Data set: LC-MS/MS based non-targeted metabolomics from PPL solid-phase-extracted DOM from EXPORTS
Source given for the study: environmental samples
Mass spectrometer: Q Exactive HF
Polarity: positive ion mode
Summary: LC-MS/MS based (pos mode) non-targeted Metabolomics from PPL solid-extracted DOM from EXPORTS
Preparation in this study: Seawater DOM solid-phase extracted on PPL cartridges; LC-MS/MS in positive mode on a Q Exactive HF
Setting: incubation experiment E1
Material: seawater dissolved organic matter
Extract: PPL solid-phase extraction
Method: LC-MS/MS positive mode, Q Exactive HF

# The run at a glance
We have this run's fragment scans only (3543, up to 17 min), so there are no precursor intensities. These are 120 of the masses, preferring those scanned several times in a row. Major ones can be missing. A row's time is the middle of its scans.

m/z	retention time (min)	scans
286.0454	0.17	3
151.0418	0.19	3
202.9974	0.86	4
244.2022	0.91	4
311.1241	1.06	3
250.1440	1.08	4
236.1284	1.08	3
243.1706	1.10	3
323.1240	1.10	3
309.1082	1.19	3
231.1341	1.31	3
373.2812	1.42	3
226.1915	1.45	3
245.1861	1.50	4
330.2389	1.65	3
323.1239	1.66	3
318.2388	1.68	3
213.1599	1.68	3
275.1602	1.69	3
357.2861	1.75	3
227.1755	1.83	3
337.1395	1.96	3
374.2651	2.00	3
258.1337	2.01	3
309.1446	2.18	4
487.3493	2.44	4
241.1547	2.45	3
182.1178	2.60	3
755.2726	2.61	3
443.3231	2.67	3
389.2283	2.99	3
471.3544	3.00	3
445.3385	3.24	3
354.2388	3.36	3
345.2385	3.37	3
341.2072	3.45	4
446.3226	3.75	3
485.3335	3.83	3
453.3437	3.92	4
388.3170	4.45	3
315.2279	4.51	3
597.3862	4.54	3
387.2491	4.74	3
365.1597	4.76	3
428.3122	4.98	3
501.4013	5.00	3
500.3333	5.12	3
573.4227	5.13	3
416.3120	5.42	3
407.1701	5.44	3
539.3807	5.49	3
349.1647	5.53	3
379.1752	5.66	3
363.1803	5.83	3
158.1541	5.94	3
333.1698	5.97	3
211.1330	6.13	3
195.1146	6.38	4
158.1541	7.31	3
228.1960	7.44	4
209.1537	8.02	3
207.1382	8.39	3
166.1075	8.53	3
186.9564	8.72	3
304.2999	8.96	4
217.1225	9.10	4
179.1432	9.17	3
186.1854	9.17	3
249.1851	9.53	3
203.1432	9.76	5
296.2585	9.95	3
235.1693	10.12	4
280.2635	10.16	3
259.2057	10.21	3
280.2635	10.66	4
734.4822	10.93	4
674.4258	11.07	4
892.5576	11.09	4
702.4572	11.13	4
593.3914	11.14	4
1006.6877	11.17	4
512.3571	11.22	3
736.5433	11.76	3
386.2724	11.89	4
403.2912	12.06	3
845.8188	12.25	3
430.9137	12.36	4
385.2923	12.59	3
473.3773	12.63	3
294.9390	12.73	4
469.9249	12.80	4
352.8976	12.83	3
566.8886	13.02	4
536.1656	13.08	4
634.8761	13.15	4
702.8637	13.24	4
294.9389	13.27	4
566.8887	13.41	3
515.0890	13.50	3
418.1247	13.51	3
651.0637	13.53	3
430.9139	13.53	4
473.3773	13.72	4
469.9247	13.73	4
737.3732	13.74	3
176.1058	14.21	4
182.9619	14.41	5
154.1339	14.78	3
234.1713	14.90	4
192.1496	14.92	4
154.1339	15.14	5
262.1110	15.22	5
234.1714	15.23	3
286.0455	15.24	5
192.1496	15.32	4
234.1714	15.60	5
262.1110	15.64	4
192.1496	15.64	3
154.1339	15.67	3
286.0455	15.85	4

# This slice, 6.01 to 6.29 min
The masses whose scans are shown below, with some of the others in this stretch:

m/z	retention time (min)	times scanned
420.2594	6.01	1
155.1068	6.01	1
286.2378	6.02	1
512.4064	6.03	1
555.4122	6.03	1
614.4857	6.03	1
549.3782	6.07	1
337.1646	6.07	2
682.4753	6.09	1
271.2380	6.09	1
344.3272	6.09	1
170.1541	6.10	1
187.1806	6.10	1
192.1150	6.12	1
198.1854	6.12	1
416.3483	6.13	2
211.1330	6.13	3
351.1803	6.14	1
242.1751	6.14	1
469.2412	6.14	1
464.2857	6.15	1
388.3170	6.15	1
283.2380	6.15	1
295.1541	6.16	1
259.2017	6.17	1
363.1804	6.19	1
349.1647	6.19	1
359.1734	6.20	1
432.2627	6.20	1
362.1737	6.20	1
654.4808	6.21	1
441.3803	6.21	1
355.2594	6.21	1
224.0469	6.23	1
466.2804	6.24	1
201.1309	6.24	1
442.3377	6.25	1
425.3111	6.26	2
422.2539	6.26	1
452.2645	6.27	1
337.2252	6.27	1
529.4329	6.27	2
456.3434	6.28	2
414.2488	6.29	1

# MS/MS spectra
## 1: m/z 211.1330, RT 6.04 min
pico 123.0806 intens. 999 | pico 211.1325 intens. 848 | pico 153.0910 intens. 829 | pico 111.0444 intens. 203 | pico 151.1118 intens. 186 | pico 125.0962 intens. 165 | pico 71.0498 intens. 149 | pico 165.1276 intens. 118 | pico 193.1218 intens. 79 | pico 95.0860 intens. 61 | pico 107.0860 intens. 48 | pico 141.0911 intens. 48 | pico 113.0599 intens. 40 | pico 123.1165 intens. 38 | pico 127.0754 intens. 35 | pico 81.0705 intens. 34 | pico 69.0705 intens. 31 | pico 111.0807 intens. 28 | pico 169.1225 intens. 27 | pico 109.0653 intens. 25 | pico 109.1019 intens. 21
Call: C12H19O3+; most likely C12H18O3 as [M+H]+. No structure assigned.
Peak assignments: 71.0498 C4H7O+; 95.0860 C7H11+; 107.0860 C8H11+; 111.0444 C6H7O2+; 113.0599 C6H9O2+ loss of C6H10O; 123.0806 C8H11O+ loss of C4H8O2; 125.0962 C8H13O+ loss of C4H6O2; 141.0911 C8H13O2+ loss of C4H6O; 151.1118 C10H15O+ loss of C2H4O2; 153.0910 C9H13O2+ loss of C3H6O; 165.1276 C11H17O+ loss of CH2O2; 211.1325 precursor

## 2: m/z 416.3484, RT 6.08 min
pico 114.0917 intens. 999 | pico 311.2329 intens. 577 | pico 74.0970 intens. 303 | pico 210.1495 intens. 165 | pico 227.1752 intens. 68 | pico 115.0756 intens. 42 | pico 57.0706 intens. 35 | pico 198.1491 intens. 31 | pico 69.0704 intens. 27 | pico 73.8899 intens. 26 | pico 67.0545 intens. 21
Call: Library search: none. Formula: undetermined. Low-mass fragments fit 114.0917 C6H12NO+, 74.0970 C4H12N+.

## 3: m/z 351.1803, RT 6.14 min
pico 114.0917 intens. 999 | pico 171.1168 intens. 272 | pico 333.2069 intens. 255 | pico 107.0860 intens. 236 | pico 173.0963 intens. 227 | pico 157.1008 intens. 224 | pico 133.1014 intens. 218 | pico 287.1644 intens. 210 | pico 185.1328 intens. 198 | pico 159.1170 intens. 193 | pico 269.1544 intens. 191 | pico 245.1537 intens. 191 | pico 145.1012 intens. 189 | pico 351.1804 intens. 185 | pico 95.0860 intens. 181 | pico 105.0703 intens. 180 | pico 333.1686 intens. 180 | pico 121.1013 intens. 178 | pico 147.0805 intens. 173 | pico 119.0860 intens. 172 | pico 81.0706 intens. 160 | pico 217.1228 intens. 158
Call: C19H27O6+; most likely C19H26O6 as [M+H]+. No structure assigned.
Peak assignments: 81.0706 C6H9+; 95.0860 C7H11+; 105.0703 C8H9+; 107.0860 C8H11+; 119.0860 C9H11+; 121.1013 C9H13+; 133.1014 C10H13+; 145.1012 C11H13+; 147.0805 C10H11O+; 157.1008 C12H13+; 159.1170 C12H15+; 171.1168 C13H15+; 173.0963 C12H13O+; 185.1328 C14H17+; 217.1228 C14H17O2+; 245.1537 C16H21O2+; 269.1544 C18H21O2+; 287.1644 C18H23O3+ loss of CH2O2 + H2O; 351.1804 precursor

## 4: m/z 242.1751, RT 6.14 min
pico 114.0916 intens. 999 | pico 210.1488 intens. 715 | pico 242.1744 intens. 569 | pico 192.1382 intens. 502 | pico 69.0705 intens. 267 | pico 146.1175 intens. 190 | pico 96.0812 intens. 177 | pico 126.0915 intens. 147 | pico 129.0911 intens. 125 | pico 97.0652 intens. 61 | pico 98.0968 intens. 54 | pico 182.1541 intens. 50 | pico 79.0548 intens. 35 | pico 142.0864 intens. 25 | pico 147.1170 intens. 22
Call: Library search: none. Formula: undetermined. Mass differences fit CH4O to 210.1488. Low-mass fragments fit 129.0911 C7H13O2+, 126.0915 C7H12NO+, 114.0916 C6H12NO+, 98.0968 C6H12N+, 97.0652 C6H9O+, 96.0812 C6H10N+, 69.0705 C5H9+.

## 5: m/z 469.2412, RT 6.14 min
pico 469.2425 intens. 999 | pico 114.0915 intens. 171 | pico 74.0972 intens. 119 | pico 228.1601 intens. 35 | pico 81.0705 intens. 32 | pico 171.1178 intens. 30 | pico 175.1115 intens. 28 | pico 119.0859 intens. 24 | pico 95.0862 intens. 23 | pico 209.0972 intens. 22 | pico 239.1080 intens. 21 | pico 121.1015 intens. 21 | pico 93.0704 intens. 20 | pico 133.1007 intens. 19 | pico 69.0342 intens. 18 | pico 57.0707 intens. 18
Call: Tentative composition C22H38NaO9+. Another ion of the same compound would help confirm this.

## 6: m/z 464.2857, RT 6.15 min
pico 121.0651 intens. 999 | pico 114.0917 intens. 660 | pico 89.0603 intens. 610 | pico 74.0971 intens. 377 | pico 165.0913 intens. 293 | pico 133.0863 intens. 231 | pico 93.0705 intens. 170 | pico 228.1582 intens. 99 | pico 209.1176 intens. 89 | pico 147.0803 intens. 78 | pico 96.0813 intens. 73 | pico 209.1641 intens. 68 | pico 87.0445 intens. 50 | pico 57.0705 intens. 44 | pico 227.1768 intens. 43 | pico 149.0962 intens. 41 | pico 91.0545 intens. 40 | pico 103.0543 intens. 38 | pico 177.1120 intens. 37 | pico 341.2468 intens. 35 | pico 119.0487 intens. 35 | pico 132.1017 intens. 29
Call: Composition C22H42NO9+; not identified further. Class: Phenol ethers.
Peak assignments: 57.0705 C4H9+; 87.0445 C4H7O2+; 89.0603 C4H9O2+; 91.0545 C7H7+; 93.0705 C7H9+; 121.0651 C8H9O+; 133.0863 C6H13O3+; 147.0803 C10H11O+; 149.0962 C10H13O+; 165.0913 C10H13O2+; 209.1176 C12H17O3+

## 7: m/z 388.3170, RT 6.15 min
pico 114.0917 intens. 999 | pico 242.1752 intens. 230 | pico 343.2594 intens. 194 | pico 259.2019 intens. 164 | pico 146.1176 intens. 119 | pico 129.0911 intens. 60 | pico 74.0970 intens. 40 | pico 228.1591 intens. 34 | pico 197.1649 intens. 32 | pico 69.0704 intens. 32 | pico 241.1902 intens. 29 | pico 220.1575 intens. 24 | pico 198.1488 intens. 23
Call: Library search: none. Candidate ion formulas, none certain: C20H42N3O4+ 0.21. Mass differences fit C2H7N to 343.2594. Low-mass fragments fit 146.1176 C7H16NO2+, 129.0911 C7H13O2+, 114.0917 C6H12NO+.

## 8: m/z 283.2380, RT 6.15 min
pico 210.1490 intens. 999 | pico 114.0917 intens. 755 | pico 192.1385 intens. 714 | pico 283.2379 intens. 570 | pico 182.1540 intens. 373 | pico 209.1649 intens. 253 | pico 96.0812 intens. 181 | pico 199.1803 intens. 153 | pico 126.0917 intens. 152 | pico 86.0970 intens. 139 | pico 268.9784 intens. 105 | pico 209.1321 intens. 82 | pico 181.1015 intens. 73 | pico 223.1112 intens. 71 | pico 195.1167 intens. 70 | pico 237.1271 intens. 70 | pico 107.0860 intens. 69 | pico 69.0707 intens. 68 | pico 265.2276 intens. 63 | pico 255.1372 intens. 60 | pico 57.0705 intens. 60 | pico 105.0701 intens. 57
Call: Tentative composition C16H31N2O2+.
Peak assignments: 57.0705 C4H9+; 69.0707 C5H9+; 86.0970 C5H12N+; 96.0812 C6H10N+; 105.0701 C8H9+; 107.0860 C8H11+; 114.0917 C6H12NO+; 126.0917 C7H12NO+; 182.1540 C11H20NO+; 199.1803 C11H23N2O+ loss of C5H8O; 209.1649 C12H21N2O+ loss of C4H10O; 210.1490 C12H20NO2+ loss of C4H11N; 265.2276 C16H29N2O+ loss of H2O; 283.2379 precursor

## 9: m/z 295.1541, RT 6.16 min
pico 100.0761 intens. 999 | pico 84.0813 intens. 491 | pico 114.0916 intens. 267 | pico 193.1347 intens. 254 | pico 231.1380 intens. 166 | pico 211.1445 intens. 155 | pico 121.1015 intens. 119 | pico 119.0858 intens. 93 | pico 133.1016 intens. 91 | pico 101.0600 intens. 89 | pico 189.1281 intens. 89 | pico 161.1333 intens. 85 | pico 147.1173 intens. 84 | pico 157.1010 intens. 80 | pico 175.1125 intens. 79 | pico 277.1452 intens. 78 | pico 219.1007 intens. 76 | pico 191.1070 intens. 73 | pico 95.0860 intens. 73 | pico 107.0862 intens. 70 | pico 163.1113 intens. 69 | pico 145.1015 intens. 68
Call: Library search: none. Formula: undetermined. Mass differences fit CH2O2 + H2O to 231.1380. Low-mass fragments fit 161.1333 C12H17+, 147.1173 C11H15+, 145.1015 C11H13+, 133.1016 C10H13+, 121.1015 C9H13+, 119.0858 C9H11+, 114.0916 C6H12NO+, 107.0862 C8H11+, 101.0600 C5H9O2+, 100.0761 C5H10NO+, 95.0860 C7H11+, 84.0813 C5H10N+.

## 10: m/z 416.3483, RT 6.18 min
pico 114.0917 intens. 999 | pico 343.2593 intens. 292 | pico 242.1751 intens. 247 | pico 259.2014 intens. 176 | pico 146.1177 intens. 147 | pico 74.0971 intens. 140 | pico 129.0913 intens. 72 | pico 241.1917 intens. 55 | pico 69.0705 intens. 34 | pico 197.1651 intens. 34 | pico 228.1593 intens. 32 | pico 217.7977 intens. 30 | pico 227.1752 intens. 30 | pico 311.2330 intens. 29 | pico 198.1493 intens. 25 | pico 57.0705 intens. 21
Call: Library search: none. Candidate ion formulas, none certain: C22H46N3O4+ 0.33. Low-mass fragments fit 146.1177 C7H16NO2+, 129.0913 C7H13O2+, 114.0917 C6H12NO+, 74.0971 C4H12N+.

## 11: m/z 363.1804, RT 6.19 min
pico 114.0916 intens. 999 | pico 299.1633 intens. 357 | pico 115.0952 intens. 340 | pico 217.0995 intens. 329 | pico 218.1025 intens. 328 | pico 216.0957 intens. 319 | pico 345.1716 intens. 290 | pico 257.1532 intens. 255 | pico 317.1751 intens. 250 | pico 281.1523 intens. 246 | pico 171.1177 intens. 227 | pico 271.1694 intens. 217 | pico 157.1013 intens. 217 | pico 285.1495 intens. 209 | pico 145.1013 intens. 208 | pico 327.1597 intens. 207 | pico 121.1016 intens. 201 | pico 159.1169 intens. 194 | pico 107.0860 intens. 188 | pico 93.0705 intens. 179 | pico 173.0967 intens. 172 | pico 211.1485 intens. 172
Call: Composition C20H27O6+; not identified further.
Possible structures for C20H26O6 [M+H]+ (probability): Nodosin, C=C1C(=O)C23CC1CC(O)C2C12COC(O)C1C(C)(C)CCC2OC3=O 0.17; none of these 0.83
Peak assignments: 93.0705 C7H9+; 107.0860 C8H11+; 121.1016 C9H13+; 145.1013 C11H13+; 157.1013 C12H13+; 159.1169 C12H15+; 171.1177 C13H15+; 173.0967 C12H13O+; 211.1485 C16H19+; 271.1694 C18H23O2+ loss of C2H4O4; 285.1495 C18H21O3+ loss of C2H6O3; 317.1751 C19H25O4+ loss of CH2O2; 327.1597 C20H23O4+ loss of 2 H2O; 345.1716 C20H25O5+ loss of H2O

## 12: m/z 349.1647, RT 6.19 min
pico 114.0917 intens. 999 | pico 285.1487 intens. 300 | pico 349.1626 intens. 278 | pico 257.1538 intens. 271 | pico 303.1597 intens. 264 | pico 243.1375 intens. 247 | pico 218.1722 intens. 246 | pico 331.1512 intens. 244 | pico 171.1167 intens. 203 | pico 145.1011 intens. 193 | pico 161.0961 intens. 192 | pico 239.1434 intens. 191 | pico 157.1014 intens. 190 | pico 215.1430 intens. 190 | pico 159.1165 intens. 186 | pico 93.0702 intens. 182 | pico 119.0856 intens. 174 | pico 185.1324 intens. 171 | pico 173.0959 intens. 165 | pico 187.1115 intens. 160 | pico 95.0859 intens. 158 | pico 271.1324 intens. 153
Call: C19H25O6+; most likely C19H24O6 as [M+H]+. No structure assigned.
Peak assignments: 93.0702 C7H9+; 95.0859 C7H11+; 119.0856 C9H11+; 145.1011 C11H13+; 157.1014 C12H13+; 159.1165 C12H15+; 161.0961 C11H13O+; 171.1167 C13H15+; 173.0959 C12H13O+; 185.1324 C14H17+; 187.1115 C13H15O+; 215.1430 C15H19O+; 239.1434 C17H19O+; 257.1538 C17H21O2+ loss of C2H4O4; 285.1487 C18H21O3+ loss of CH2O2 + H2O; 303.1597 C18H23O4+ loss of CH2O2; 349.1626 precursor

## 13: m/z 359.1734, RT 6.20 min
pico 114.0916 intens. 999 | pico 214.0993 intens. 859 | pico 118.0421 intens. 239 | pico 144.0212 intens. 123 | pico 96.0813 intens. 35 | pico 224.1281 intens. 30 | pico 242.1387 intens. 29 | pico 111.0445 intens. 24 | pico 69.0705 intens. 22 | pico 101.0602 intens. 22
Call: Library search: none. Candidate ion formulas, none certain: C16H28N2O5P+ 0.21. Low-mass fragments fit 114.0916 C6H12NO+.

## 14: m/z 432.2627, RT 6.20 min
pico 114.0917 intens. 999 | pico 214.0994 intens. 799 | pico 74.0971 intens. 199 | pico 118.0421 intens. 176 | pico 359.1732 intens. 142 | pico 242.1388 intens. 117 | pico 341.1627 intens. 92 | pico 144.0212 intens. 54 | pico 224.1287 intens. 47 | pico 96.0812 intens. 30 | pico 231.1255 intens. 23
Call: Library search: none. Formula: undetermined. Low-mass fragments fit 114.0917 C6H12NO+, 74.0971 C4H12N+.

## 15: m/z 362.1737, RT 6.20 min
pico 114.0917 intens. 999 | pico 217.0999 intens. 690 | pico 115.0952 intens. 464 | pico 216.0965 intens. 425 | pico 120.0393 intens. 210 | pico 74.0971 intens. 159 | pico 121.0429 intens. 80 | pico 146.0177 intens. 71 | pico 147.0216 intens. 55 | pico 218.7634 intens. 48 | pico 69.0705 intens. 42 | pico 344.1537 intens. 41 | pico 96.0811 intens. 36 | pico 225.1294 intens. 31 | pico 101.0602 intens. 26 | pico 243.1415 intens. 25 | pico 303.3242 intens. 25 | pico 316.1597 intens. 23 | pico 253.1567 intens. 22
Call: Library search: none. Formula: undetermined. Low-mass fragments fit 114.0917 C6H12NO+, 74.0971 C4H12N+.

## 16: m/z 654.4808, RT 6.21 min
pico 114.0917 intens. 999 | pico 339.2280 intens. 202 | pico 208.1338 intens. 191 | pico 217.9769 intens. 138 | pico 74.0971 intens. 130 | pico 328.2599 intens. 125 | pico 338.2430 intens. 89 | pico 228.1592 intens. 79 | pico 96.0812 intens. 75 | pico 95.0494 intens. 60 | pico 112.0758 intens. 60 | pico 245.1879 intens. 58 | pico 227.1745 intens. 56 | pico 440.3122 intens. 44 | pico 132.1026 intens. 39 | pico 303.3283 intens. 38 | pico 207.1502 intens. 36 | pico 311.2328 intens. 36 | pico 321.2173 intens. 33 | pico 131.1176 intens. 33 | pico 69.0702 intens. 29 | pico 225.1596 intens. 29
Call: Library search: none. Formula: undetermined. Low-mass fragments fit 114.0917 C6H12NO+, 112.0758 C6H10NO+, 96.0812 C6H10N+, 95.0494 C6H7O+, 74.0971 C4H12N+.

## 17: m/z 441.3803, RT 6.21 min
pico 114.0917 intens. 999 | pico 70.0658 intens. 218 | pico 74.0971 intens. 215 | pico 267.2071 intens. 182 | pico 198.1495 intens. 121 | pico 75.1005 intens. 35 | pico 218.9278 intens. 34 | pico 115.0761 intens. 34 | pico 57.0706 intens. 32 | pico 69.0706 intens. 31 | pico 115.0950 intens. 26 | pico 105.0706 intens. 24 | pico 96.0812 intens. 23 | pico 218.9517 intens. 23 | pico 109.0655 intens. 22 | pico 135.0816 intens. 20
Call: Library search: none. Candidate ion formulas, none certain: C24H49N4O3+ 0.47. Low-mass fragments fit 114.0917 C6H12NO+, 74.0971 C4H12N+, 70.0658 C4H8N+.

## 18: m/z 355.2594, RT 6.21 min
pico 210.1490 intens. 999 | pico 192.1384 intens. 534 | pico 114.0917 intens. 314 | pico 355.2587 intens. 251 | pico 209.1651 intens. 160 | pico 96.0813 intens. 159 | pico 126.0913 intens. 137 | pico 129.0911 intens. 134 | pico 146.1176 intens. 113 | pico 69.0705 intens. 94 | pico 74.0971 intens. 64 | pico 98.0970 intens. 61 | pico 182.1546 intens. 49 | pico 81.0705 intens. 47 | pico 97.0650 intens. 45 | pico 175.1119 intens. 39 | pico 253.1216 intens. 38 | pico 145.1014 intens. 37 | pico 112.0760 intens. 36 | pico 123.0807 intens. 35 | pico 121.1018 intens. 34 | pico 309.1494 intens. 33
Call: C19H35N2O4+; most likely C19H34N2O4 as [M+H]+. No structure assigned.
Possible structures for C19H34N2O4 [M+H]+ (probability): COC(=O)CCCCCNC(=O)CCCCCN1CCCCCC1=O (in silico) 0.10; none of these 0.90
Peak assignments: 69.0705 C5H9+; 74.0971 C4H12N+; 81.0705 C6H9+; 96.0813 C6H10N+; 97.0650 C6H9O+; 98.0970 C6H12N+; 114.0917 C6H12NO+; 126.0913 C7H12NO+; 129.0911 C7H13O2+; 146.1176 C7H16NO2+; 182.1546 C11H20NO+; 192.1384 C12H18NO+; 209.1651 C12H21N2O+; 210.1490 C12H20NO2+; 355.2587 precursor

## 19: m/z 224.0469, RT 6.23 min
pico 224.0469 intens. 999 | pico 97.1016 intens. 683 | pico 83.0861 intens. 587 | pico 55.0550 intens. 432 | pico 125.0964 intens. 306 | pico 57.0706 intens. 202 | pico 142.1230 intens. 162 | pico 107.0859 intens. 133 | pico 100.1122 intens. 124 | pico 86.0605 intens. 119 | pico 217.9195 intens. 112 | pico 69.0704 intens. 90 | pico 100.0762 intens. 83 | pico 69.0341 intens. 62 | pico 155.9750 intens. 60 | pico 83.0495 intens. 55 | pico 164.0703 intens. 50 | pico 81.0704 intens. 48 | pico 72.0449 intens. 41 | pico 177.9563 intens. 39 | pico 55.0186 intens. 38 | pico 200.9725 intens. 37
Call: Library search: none. Formula: undetermined. Low-mass fragments fit 107.0859 C8H11+, 86.0605 C4H8NO+, 83.0495 C5H7O+, 81.0704 C6H9+, 72.0449 C3H6NO+, 69.0704 C5H9+, 69.0341 C4H5O+.

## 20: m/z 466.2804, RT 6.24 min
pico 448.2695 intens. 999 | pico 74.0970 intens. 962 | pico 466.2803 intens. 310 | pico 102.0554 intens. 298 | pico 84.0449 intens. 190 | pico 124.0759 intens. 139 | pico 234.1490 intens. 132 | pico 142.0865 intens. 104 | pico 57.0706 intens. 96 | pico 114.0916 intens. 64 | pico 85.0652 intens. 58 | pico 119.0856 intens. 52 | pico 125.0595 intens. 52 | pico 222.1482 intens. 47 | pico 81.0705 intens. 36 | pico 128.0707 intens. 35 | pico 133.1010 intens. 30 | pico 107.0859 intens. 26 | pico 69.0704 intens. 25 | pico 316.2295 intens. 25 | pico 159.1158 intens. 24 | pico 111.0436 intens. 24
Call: Tentative composition C25H40NO7+.
Peak assignments: 57.0706 C4H9+; 74.0970 C4H12N+; 84.0449 C4H6NO+; 85.0652 C5H9O+; 102.0554 C4H8NO2+; 114.0916 C6H12NO+; 119.0856 C9H11+; 124.0759 C7H10NO+; 125.0595 C7H9O2+; 142.0865 C7H12NO2+; 234.1490 C14H20NO2+; 466.2803 precursor

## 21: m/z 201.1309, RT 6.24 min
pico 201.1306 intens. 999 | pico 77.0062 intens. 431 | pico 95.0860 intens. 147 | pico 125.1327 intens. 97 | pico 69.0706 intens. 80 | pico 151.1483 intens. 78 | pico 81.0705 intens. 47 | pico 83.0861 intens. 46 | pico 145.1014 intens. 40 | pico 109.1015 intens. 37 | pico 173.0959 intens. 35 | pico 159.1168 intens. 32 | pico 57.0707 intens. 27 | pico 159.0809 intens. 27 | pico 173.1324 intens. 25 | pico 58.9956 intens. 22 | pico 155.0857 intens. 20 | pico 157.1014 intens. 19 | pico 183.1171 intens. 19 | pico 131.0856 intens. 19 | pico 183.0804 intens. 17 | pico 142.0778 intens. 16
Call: Composition C11H21OS+; not identified further.
Peak assignments: 57.0707 C4H9+; 58.9956 C2H3S+; 69.0706 C5H9+; 77.0062 C2H5OS+; 81.0705 C6H9+; 83.0861 C6H11+; 95.0860 C7H11+; 109.1015 C8H13+ loss of C3H8OS; 125.1327 C9H17+ loss of C2H4OS; 151.1483 C11H19+ loss of H2OS; 201.1306 precursor

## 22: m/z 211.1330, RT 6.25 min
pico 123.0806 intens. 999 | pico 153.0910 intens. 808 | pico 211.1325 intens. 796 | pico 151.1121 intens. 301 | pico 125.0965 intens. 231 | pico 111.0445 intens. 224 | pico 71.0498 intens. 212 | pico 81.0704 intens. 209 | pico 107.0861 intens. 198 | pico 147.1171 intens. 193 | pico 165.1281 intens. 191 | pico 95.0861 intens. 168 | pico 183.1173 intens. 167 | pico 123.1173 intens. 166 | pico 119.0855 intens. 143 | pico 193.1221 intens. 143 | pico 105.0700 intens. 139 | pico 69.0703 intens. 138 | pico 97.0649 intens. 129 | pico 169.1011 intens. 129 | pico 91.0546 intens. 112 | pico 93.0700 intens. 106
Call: C12H19O3+; most likely C12H18O3 as [M+H]+. No structure assigned.
Peak assignments: 69.0703 C5H9+; 71.0498 C4H7O+; 81.0704 C6H9+; 91.0546 C7H7+; 93.0700 C7H9+; 95.0861 C7H11+; 97.0649 C6H9O+; 105.0700 C8H9+; 107.0861 C8H11+; 111.0445 C6H7O2+; 119.0855 C9H11+ loss of C3H8O3; 123.0806 C8H11O+ loss of C4H8O2; 123.1173 C9H15+ loss of C3H4O3; 125.0965 C8H13O+ loss of C4H6O2; 147.1171 C11H15+ loss of CH2O2 + H2O; 151.1121 C10H15O+ loss of C2H4O2; 153.0910 C9H13O2+ loss of C3H6O; 165.1281 C11H17O+ loss of CH2O2; 193.1221 C12H17O2+ loss of H2O; 211.1325 precursor

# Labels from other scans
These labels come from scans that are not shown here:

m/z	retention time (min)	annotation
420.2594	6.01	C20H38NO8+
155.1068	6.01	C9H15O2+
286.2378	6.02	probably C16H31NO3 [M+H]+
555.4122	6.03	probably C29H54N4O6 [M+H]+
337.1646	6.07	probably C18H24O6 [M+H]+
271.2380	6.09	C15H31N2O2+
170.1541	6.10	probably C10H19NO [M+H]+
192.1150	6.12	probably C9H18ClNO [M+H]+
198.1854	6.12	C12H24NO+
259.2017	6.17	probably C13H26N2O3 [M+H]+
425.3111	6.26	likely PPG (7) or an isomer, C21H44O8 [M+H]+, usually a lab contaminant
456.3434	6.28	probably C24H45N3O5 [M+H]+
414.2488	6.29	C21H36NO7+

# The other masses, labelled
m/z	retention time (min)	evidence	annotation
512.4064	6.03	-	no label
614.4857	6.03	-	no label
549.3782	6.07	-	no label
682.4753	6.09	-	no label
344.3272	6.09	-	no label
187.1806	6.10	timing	probably [M+NH4]+ of the molecule that gives 170.1541 (C10H19NO)
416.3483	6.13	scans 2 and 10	no label
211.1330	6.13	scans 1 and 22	probably C12H18O3 [M+H]+
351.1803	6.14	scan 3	probably C19H26O6 [M+H]+
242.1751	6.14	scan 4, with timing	probably [M+H-NH3]+ of the molecule that gives 259.2017 (C13H26N2O3)
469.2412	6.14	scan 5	tentatively C22H38NaO9+
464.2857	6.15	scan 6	C22H42NO9+
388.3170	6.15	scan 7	no label
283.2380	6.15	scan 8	tentatively C16H31N2O2+
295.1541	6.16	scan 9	no label
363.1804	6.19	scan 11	C20H27O6+
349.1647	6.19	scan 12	probably C19H24O6 [M+H]+
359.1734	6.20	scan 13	no label
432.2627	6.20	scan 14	no label
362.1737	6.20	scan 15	no label
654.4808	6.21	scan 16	no label
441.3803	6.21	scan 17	no label
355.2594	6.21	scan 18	probably C19H34N2O4 [M+H]+
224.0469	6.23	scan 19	no label
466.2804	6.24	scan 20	tentatively C25H40NO7+
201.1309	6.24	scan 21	C11H21OS+
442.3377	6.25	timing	probably [M+NH4]+ of the molecule that gives 425.3111 (likely PPG (7) or an isomer), usually a lab contaminant
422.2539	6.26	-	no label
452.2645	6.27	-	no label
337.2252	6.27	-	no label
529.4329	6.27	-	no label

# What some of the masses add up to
- At 6.10 min, 2 masses probably come from one molecule, C10H19NO: 170.1541 [M+H]+ and 187.1806 [M+NH4]+.
- At 6.17 min, 2 masses probably come from one molecule, C13H26N2O3: 259.2017 [M+H]+ and 242.1751 [M+H-NH3]+.
- At 6.26 min, 2 masses probably come from one molecule, likely PPG (7) or an isomer (C21H44O8), usually a lab contaminant: 425.3111 [M+H]+ and 442.3377 [M+NH4]+.